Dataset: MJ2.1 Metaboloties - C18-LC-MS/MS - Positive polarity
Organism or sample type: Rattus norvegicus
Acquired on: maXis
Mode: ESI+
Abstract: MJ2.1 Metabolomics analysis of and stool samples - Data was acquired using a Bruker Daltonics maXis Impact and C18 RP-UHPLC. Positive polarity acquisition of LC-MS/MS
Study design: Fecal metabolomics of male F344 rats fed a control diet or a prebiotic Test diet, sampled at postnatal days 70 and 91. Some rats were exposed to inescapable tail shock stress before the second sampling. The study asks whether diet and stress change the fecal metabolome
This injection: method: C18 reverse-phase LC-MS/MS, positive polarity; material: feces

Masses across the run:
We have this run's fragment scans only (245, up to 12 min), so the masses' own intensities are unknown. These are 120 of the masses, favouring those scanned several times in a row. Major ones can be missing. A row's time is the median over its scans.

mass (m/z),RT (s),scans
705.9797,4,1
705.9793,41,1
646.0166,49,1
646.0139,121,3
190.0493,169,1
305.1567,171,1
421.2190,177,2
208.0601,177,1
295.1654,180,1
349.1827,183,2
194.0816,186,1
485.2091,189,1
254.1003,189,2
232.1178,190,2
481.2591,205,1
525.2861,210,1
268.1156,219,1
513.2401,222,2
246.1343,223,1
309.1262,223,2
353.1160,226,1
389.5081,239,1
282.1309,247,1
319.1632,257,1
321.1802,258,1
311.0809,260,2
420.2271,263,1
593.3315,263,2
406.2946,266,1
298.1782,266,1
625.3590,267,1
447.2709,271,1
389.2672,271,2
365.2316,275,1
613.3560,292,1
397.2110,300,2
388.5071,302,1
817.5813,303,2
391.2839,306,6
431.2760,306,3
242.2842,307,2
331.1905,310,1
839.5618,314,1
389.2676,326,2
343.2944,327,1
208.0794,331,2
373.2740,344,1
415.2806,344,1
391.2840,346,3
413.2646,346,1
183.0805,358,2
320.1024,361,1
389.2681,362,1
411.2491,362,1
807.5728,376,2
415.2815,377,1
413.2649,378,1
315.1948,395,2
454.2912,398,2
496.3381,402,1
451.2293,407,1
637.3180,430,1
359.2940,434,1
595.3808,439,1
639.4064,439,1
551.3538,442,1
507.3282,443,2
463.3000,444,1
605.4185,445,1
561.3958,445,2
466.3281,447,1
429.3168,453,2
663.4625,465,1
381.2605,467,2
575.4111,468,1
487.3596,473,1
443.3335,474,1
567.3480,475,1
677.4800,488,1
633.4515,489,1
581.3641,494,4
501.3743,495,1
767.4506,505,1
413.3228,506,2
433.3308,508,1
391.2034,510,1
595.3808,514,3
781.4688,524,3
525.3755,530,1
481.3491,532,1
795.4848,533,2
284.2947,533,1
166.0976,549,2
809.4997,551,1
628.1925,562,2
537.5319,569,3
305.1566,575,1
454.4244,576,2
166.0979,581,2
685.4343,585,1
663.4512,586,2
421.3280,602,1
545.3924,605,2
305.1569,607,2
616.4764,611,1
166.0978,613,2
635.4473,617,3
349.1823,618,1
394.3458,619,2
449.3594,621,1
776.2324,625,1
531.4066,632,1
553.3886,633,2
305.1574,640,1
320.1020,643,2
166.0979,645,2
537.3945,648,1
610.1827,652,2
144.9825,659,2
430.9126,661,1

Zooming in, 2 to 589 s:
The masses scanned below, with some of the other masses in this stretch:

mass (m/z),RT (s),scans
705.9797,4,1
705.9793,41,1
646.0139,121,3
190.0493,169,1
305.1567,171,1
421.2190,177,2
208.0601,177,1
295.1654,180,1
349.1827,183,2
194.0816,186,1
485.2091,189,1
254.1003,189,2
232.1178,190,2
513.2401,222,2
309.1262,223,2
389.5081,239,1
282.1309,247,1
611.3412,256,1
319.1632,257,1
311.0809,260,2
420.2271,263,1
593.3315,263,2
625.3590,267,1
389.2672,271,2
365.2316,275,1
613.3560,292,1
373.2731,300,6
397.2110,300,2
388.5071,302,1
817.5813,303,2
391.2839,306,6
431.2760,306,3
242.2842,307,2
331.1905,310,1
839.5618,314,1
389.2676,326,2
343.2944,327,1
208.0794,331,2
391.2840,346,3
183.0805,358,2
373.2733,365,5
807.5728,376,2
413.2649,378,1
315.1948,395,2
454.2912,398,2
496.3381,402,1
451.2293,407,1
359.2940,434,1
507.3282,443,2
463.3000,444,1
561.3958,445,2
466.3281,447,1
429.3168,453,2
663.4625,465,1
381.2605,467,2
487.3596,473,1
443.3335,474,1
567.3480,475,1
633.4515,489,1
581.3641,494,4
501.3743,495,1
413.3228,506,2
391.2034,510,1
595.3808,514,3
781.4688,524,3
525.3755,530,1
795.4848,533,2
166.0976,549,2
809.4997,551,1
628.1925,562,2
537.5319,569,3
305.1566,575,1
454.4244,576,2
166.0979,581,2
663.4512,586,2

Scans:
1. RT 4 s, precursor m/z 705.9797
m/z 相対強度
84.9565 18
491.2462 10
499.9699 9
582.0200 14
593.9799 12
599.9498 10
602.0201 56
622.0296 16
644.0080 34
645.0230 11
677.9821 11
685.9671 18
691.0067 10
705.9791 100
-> Assigned ions: 677.9821 C18H22FKNO19S2+, 622.0296 C19H21KNO20+, 602.0201 C17H22FKNO17S+. Formula C19H22FNO20S2 ([M+K]+), rings plus double bonds: 9. No structure assigned.

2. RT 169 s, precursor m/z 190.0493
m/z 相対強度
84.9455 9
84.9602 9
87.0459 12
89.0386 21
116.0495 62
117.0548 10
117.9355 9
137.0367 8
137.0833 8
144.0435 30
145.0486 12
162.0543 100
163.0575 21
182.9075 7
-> Assigned product ions: 162.0543 C9H8NO2+, 144.0435 C9H6NO+, 116.0495 C8H6N+, 89.0386 C7H5+. Ion C10H8NO3+, likely [M+H]+ of C10H7NO3; structure open. Confidence 0.93. Class: Quinolines and derivatives.
Ranked candidates for C10H7NO3 [M+H]+: Kynurenic acid, O=C(O)c1cc(=O)c2ccccc2[nH]1 (0.23); 8-hydroxy-2-quinolinecarboxylic acid, O=C(O)c1ccc2cccc(O)c2n1 (0.09); other (0.68)

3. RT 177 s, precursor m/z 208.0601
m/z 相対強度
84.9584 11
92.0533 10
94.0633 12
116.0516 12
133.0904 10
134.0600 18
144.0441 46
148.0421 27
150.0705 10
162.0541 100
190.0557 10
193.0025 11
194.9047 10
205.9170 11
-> Assigned ions: 162.0541 C9H8NO2+, 144.0441 C9H6NO+, 134.0600 C8H8NO+. Ion formula C10H10NO4+; adduct and structure open. Confidence 0.98.

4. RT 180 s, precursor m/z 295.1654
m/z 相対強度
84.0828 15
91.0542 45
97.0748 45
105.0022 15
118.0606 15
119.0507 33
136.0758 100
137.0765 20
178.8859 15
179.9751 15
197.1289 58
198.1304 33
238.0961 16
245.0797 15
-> Ion formula probably C15H23N2O4+. Much of the strong signal is not assigned to this ion.

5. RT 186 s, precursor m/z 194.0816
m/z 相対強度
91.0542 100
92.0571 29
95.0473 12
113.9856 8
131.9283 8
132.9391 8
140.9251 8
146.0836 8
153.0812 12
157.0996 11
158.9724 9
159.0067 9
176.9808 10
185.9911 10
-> Low-mass fragments fit 91.0542 C7H7+. Commonly read as 91.0542 (benzyl or tropylium), though other structures fit. No confident formula. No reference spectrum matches.

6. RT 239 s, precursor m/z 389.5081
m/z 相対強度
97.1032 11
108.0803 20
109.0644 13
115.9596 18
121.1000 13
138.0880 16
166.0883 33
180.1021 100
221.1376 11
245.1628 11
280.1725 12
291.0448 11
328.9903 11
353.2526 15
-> Low-mass fragments fit 108.0803 C7H10N+. No confident formula. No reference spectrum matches.

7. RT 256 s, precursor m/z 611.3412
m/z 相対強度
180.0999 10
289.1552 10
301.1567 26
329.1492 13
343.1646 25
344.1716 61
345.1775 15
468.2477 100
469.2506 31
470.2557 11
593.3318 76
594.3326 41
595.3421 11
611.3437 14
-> Ion C33H47N4O7+, likely [M+H]+ of C33H46N4O7; structure open. Confidence 0.94.
Ranked candidates for C33H46N4O7 [M+H]+: CCC1C(C=C2NC(Cc3[nH]c(CC4NC(=O)C(C(C)O)=C4C)c(C)c3CCC(=O)O)=C(CCC(=O)O)C2C)NC(=O)C1C (0.06); CC=C1C(O)NC(Cc2[nH]c(C=c3[nH]c(=C(O)C4NC(=O)C(C)C4CC)c(C)c3CCC(=O)O)c(CCC(=O)O)c2C)C1C (0.06); other (0.88)

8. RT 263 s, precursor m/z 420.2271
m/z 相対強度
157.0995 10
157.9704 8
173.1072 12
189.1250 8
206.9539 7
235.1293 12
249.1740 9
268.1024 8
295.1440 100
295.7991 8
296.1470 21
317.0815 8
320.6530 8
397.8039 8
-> Low-mass fragments fit 173.1072 C11H13N2+. No confident formula. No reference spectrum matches.

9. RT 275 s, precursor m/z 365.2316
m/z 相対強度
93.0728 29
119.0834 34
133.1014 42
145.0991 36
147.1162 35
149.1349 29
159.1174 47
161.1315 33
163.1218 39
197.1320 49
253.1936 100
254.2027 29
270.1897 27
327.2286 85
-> Ion C21H33O5+, likely [M+H]+ of C21H32O5; structure open. Much of the strong signal is not assigned to this ion.

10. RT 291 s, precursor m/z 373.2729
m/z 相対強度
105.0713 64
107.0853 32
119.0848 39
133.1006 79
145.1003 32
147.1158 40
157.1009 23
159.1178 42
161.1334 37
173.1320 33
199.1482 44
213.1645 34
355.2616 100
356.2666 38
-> Ion formula C24H37O3+; adduct and structure open. Confidence 1.00. Class: Steroids and steroid derivatives.
Ranked candidates for C24H40O5 [M+H-2H2O]+: cholic acid, CC(CCC(=O)O)C1CCC2C3C(O)CC4CC(O)CCC4(C)C3CC(O)C12C (0.07); 3a,7a,14a-(OH)3-5b-cholanic acid, CC(CCC(=O)O)C1CCC2(O)C3C(O)CC4CC(O)CCC4(C)C3CCC12C (0.04); other (0.89)

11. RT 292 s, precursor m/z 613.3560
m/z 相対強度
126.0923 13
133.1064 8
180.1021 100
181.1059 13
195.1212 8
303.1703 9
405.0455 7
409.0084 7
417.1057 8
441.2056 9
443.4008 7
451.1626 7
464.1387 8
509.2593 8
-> Ion formula probably C33H49N4O7+. This scan alone may not settle the call. Confidence 0.69.

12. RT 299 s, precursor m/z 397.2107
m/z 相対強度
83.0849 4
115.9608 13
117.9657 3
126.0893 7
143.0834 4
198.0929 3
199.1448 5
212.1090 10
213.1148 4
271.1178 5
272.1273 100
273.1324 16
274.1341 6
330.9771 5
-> Assigned ions: 272.1273 C16H18NO3+, 199.1448 C10H19N2O2+. Ion formula probably C23H29N2O4+. Confidence 0.79.

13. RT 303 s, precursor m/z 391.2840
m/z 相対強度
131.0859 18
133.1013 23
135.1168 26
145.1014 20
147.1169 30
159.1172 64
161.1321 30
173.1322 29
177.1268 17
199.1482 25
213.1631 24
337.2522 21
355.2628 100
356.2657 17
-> Ion C24H39O4+, likely [M+H]+ of C24H38O4; structure open. Confidence 0.81. Class: Steroids and steroid derivatives.
Ranked candidates: CC(CCC(=O)O)C1CCC2C3CC(=O)C4CC(O)CCC4(C)C3CCC12C as [M+H]+ (0.16); 3beta,7beta-Dihydroxychol-5-en-24-oic Acid, CC(CCC(=O)O)C1CCC2C3C(O)C=C4CC(O)CCC4(C)C3CCC12C as [M+H]+ (0.06); Muricholic acid, CC(CCC(=O)O)C1CCC2C3C(O)C(O)C4CC(O)CCC4(C)C3CCC12C as [M+H-H2O]+ (0.04); 12alpha-hydroxy-3-oxo-5beta-cholan-24-oate, CC(CCC(=O)O)C1CCC2C3CCC4CC(=O)CCC4(C)C3CC(O)C12C as [M+H]+ (0.04); other (0.70)

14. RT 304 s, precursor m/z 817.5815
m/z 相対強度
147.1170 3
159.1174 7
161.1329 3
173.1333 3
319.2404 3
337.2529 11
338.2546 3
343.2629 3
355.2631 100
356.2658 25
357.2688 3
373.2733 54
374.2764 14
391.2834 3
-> Assigned product ions: 373.2733 C24H37O3+, 355.2631 C24H35O2+, 337.2529 C24H33O+, 159.1174 C12H15+. Ion formula C48H81O10+; adduct and structure open. Confidence 1.00. Class: Steroids and steroid derivatives.

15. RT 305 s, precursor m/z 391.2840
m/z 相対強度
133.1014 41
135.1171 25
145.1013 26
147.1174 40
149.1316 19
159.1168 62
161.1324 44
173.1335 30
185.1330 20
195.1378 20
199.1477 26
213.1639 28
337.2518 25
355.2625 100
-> Fragment formulas: 355.2625 C24H35O2+, 173.1335 C13H17+, 161.1324 C12H17+, 159.1168 C12H15+, 147.1174 C11H15+, 133.1014 C10H13+. Ion C24H39O4+, likely [M+H]+ of C24H38O4; structure open. Confidence 0.81. Class: Steroids and steroid derivatives.
Ranked candidates: CC(CCC(=O)O)C1CCC2C3CC(=O)C4CC(O)CCC4(C)C3CCC12C as [M+H]+ (0.16); 3beta,7beta-Dihydroxychol-5-en-24-oic Acid, CC(CCC(=O)O)C1CCC2C3C(O)C=C4CC(O)CCC4(C)C3CCC12C as [M+H]+ (0.06); Muricholic acid, CC(CCC(=O)O)C1CCC2C3C(O)C(O)C4CC(O)CCC4(C)C3CCC12C as [M+H-H2O]+ (0.04); 12alpha-hydroxy-3-oxo-5beta-cholan-24-oate, CC(CCC(=O)O)C1CCC2C3CCC4CC(=O)CCC4(C)C3CC(O)C12C as [M+H]+ (0.04); other (0.70)

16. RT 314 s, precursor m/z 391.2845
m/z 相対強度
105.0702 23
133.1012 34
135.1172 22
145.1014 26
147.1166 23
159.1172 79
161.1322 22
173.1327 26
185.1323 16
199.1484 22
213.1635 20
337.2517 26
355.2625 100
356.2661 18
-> Peaks explained: 355.2625 C24H35O2+, 159.1172 C12H15+, 145.1014 C11H13+, 133.1012 C10H13+. Ion C24H39O4+, likely [M+H]+ of C24H38O4; structure open. Confidence 0.81. Class: Steroids and steroid derivatives.
Ranked candidates: CC(CCC(=O)O)C1CCC2C3CC(=O)C4CC(O)CCC4(C)C3CCC12C as [M+H]+ (0.16); 3beta,7beta-Dihydroxychol-5-en-24-oic Acid, CC(CCC(=O)O)C1CCC2C3C(O)C=C4CC(O)CCC4(C)C3CCC12C as [M+H]+ (0.06); Muricholic acid, CC(CCC(=O)O)C1CCC2C3C(O)C(O)C4CC(O)CCC4(C)C3CCC12C as [M+H-H2O]+ (0.04); 12alpha-hydroxy-3-oxo-5beta-cholan-24-oate, CC(CCC(=O)O)C1CCC2C3CCC4CC(=O)CCC4(C)C3CC(O)C12C as [M+H]+ (0.04); other (0.70)

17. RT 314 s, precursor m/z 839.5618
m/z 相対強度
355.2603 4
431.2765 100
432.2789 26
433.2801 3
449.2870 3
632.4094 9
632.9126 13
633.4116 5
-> Ion formula C48H80NaO10+; adduct and structure open. Confidence 1.00. Class: Steroids and steroid derivatives.

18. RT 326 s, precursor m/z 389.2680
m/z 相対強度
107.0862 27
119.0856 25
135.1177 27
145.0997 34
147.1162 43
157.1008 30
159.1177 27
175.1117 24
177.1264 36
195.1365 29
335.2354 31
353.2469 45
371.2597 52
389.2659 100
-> C24H36O4, [M+H]+: CC(CCC(=O)O)C1CCC2C3CC(=O)C4CC(=O)CCC4(C)C3CCC12C or an isomer (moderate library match).

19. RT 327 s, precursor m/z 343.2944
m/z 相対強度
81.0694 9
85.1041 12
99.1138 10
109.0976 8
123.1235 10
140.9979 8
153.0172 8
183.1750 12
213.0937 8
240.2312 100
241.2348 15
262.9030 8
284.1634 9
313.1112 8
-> Ion formula C19H39N2O3+; adduct and structure open. Confidence 0.98. Class: Carboxylic acids and derivatives.

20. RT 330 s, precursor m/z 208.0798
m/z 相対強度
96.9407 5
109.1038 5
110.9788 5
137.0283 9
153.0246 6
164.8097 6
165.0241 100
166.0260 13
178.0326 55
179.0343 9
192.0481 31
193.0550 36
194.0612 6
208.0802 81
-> Fragment formulas: 192.0481 C10H10NOS+, 178.0326 C9H8NOS+. Ion C11H14NOS+, likely [M+H]+ of C11H13NOS; structure open. Confidence 0.92.

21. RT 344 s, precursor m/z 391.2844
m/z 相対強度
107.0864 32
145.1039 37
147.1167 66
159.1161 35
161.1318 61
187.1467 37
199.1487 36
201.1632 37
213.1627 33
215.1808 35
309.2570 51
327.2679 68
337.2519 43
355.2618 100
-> [M+H]+, C24H38O4, CC(CCC(=O)O)C1CCC2C3CCC4CC(O)CCC4(C)C3CC(=O)C12C, 12-Ketolithocholic acid [level 2]

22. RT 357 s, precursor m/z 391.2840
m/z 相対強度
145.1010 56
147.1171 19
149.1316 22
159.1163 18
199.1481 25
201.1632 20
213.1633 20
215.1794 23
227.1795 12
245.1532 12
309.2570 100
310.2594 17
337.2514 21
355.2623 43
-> 12-Ketolithocholic acid, C24H38O4, [M+H]+, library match (level 2). SMILES CC(CCC(=O)O)C1CCC2C3CCC4CC(O)CCC4(C)C3CC(=O)C12C. Compound class: Lipids and lipid-like molecules > Steroids and steroid derivatives.

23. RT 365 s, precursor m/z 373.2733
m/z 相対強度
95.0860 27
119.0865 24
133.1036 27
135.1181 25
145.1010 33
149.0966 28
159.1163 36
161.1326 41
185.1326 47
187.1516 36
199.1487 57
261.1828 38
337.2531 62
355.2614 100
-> Fragments: 355.2614 C24H35O2+, 337.2531 C24H33O+. Ion formula C24H37O3+; adduct and structure open. Confidence 1.00.

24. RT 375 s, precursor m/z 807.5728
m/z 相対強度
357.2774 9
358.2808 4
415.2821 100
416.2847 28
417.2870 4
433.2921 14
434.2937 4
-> Assigned product ions: 433.2921 C24H42NaO5+, 415.2821 C24H40NaO4+. Ion formula C48H80NaO8+; adduct and structure open. Confidence 1.00. Class: Steroids and steroid derivatives.

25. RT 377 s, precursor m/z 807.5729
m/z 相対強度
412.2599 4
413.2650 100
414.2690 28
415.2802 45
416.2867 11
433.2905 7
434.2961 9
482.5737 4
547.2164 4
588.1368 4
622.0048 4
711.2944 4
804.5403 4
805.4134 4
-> Ion formula C48H80NaO8+; adduct and structure open. Confidence 0.96. Class: Steroids and steroid derivatives.
Ranked candidates for C24H40O4 [2M+Na]+: ChenoDeoxyCholic acid, CC(CCC(=O)O)C1CCC2C3C(O)CC4CC(O)CCC4(C)C3CCC12C (0.12); Hyodeoxycholic acid, CC(CCC(=O)O)C1CCC2C3CC(O)C4CC(O)CCC4(C)C3CCC12C (0.09); CC(CCC(=O)O)C1CCC2C3CCC4CC(O)CCC4(C)C3C(O)CC12C (0.07); Isodeoxycholic acid, CC(CCC(=O)O)C1CCC2C3C(O)CC4CCCCC4(C)C3CC(O)C12C (0.03); other (0.69)

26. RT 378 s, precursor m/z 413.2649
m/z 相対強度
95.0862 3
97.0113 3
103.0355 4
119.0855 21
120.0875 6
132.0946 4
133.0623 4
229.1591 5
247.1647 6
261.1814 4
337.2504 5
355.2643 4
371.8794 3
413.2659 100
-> Ion formula probably C24H38NaO4+. This scan alone may not settle the call.

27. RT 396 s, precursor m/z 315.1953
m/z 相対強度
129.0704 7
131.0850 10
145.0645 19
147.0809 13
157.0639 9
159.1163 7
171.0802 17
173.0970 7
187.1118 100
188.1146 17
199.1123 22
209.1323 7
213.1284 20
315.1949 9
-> Fragments: 199.1123 C14H15O+, 187.1118 C13H15O+. Putatively 1,4a-dimethyl-9-oxo-7-propan-2-yl-3,4,10,10a-tetrahydro-2H-phenanthrene-1-carboxylic acid (C20H26O3, [M+H]+): CC(C)c1ccc2c(c1)C(=O)CC1C(C)(C(=O)O)CCCC21C. Compound class: Lipids and lipid-like molecules > Prenol lipids.

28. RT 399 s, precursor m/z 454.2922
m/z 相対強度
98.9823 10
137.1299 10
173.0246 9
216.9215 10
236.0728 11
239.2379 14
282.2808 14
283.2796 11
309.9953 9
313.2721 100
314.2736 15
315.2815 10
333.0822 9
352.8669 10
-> Peaks explained: 313.2721 C19H37O3+, 239.2379 C16H31O+. lysophosphatidylethanolamine; LPE 16:0; C21H44NO7P; [M+H]+.

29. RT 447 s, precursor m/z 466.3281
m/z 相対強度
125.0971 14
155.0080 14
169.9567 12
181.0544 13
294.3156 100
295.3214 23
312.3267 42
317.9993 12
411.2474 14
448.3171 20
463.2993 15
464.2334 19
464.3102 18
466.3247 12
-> Mass differences fit H2O to 448.3171. Peaks explained: 448.3171 C23H47NO5P+, 312.3267 C20H42NO+, 294.3156 C20H40N+, 125.0971 C8H13O+. Ion formula C23H49NO6P+; adduct and structure open.

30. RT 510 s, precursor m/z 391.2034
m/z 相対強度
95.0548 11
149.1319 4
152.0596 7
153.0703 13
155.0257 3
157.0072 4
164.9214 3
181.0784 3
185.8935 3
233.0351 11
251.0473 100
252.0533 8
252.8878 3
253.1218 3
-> C22H31O4P, [M+H]+: Isodecyl diphenyl phosphate or an isomer (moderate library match). CC(C)CCCCCCCOP(=O)(Oc1ccccc1)Oc1ccccc1

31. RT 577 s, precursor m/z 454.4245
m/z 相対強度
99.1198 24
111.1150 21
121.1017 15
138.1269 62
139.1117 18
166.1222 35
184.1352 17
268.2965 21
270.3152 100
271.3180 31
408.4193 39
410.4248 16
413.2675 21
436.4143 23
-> Ion formula C28H56NO3+; adduct and structure open. Confidence 0.95.
Ranked candidates for C28H55NO3 [M+H]+: 10-(octadecylamino)-10-oxodecanoic acid, CCCCCCCCCCCCCCCCCCNC(=O)CCCCCCCCC(=O)O (0.49); other (0.51)

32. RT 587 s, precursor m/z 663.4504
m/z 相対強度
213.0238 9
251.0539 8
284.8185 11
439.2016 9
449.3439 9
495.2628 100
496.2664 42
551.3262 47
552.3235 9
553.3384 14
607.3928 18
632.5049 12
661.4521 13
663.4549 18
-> Ion formula C42H64O4P+; adduct and structure open. This scan alone may not settle the call.

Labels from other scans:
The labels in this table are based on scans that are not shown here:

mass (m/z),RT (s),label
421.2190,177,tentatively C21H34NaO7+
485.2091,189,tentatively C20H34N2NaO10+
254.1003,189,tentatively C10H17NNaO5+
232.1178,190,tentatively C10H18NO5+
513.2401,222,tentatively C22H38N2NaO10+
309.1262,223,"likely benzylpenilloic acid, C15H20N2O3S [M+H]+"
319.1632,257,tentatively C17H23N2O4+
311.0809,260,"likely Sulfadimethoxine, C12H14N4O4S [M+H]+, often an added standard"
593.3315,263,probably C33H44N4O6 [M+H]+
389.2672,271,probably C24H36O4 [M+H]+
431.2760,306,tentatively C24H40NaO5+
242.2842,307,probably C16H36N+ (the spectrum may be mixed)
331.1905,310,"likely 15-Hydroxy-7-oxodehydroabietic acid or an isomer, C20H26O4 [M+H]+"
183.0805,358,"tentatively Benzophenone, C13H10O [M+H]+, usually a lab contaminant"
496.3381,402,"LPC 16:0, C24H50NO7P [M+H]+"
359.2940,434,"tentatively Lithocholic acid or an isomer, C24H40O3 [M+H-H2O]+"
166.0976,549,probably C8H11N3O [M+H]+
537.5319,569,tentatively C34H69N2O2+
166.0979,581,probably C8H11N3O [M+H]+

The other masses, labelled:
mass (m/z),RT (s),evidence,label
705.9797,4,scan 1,probably C19H22FNO20S2 [M+K]+
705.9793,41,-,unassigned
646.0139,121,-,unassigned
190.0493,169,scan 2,probably C10H7NO3 [M+H]+
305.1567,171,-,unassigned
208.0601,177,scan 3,C10H10NO4+
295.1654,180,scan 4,tentatively C15H23N2O4+ (the spectrum may be mixed)
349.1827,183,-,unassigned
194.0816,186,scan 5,unassigned
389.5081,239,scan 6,unassigned
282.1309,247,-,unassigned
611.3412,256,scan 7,probably C33H46N4O7 [M+H]+
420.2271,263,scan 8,unassigned
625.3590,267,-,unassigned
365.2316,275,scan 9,probably C21H32O5 [M+H]+ (the spectrum may be mixed)
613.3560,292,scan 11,tentatively C33H49N4O7+
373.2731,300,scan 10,C24H37O3+
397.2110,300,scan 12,tentatively C23H29N2O4+
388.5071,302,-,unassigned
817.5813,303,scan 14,C48H81O10+
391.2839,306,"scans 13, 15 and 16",probably C24H38O4 [M+H]+
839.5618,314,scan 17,C48H80NaO10+
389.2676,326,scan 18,"tentatively CC(CCC(=O)O)C1CCC2C3CC(=O)C4CC(=O)CCC4(C)C3CCC12C or an isomer, C24H36O4 [M+H]+"
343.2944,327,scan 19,C19H39N2O3+
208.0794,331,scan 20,probably C11H13NOS [M+H]+
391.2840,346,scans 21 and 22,"putatively 12-Ketolithocholic acid, C24H38O4 [M+H]+"
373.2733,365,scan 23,C24H37O3+
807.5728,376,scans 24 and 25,C48H80NaO8+
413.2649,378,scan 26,tentatively C24H38NaO4+
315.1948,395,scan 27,"putatively 1,4a-dimethyl-9-oxo-7-propan-2-yl-3,4,10,10a-tetrahydro-2H-phenanthrene-1-carboxylic acid, C20H26O3 [M+H]+"
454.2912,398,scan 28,"LPE 16:0, C21H44NO7P [M+H]+"
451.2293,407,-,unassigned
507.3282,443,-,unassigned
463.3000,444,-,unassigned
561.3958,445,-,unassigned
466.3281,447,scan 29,probably C23H49NO6P+
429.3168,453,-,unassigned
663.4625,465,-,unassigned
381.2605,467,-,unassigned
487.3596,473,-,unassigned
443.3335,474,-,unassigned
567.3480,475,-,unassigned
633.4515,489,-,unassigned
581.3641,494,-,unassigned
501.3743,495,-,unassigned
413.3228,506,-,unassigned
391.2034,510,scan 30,"tentatively Isodecyl diphenyl phosphate or an isomer, C22H31O4P [M+H]+, usually a lab contaminant"
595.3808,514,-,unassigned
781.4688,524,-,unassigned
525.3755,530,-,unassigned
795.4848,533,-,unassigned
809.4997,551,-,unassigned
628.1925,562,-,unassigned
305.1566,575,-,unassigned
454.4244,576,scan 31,C28H56NO3+
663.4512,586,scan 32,probably C42H64O4P+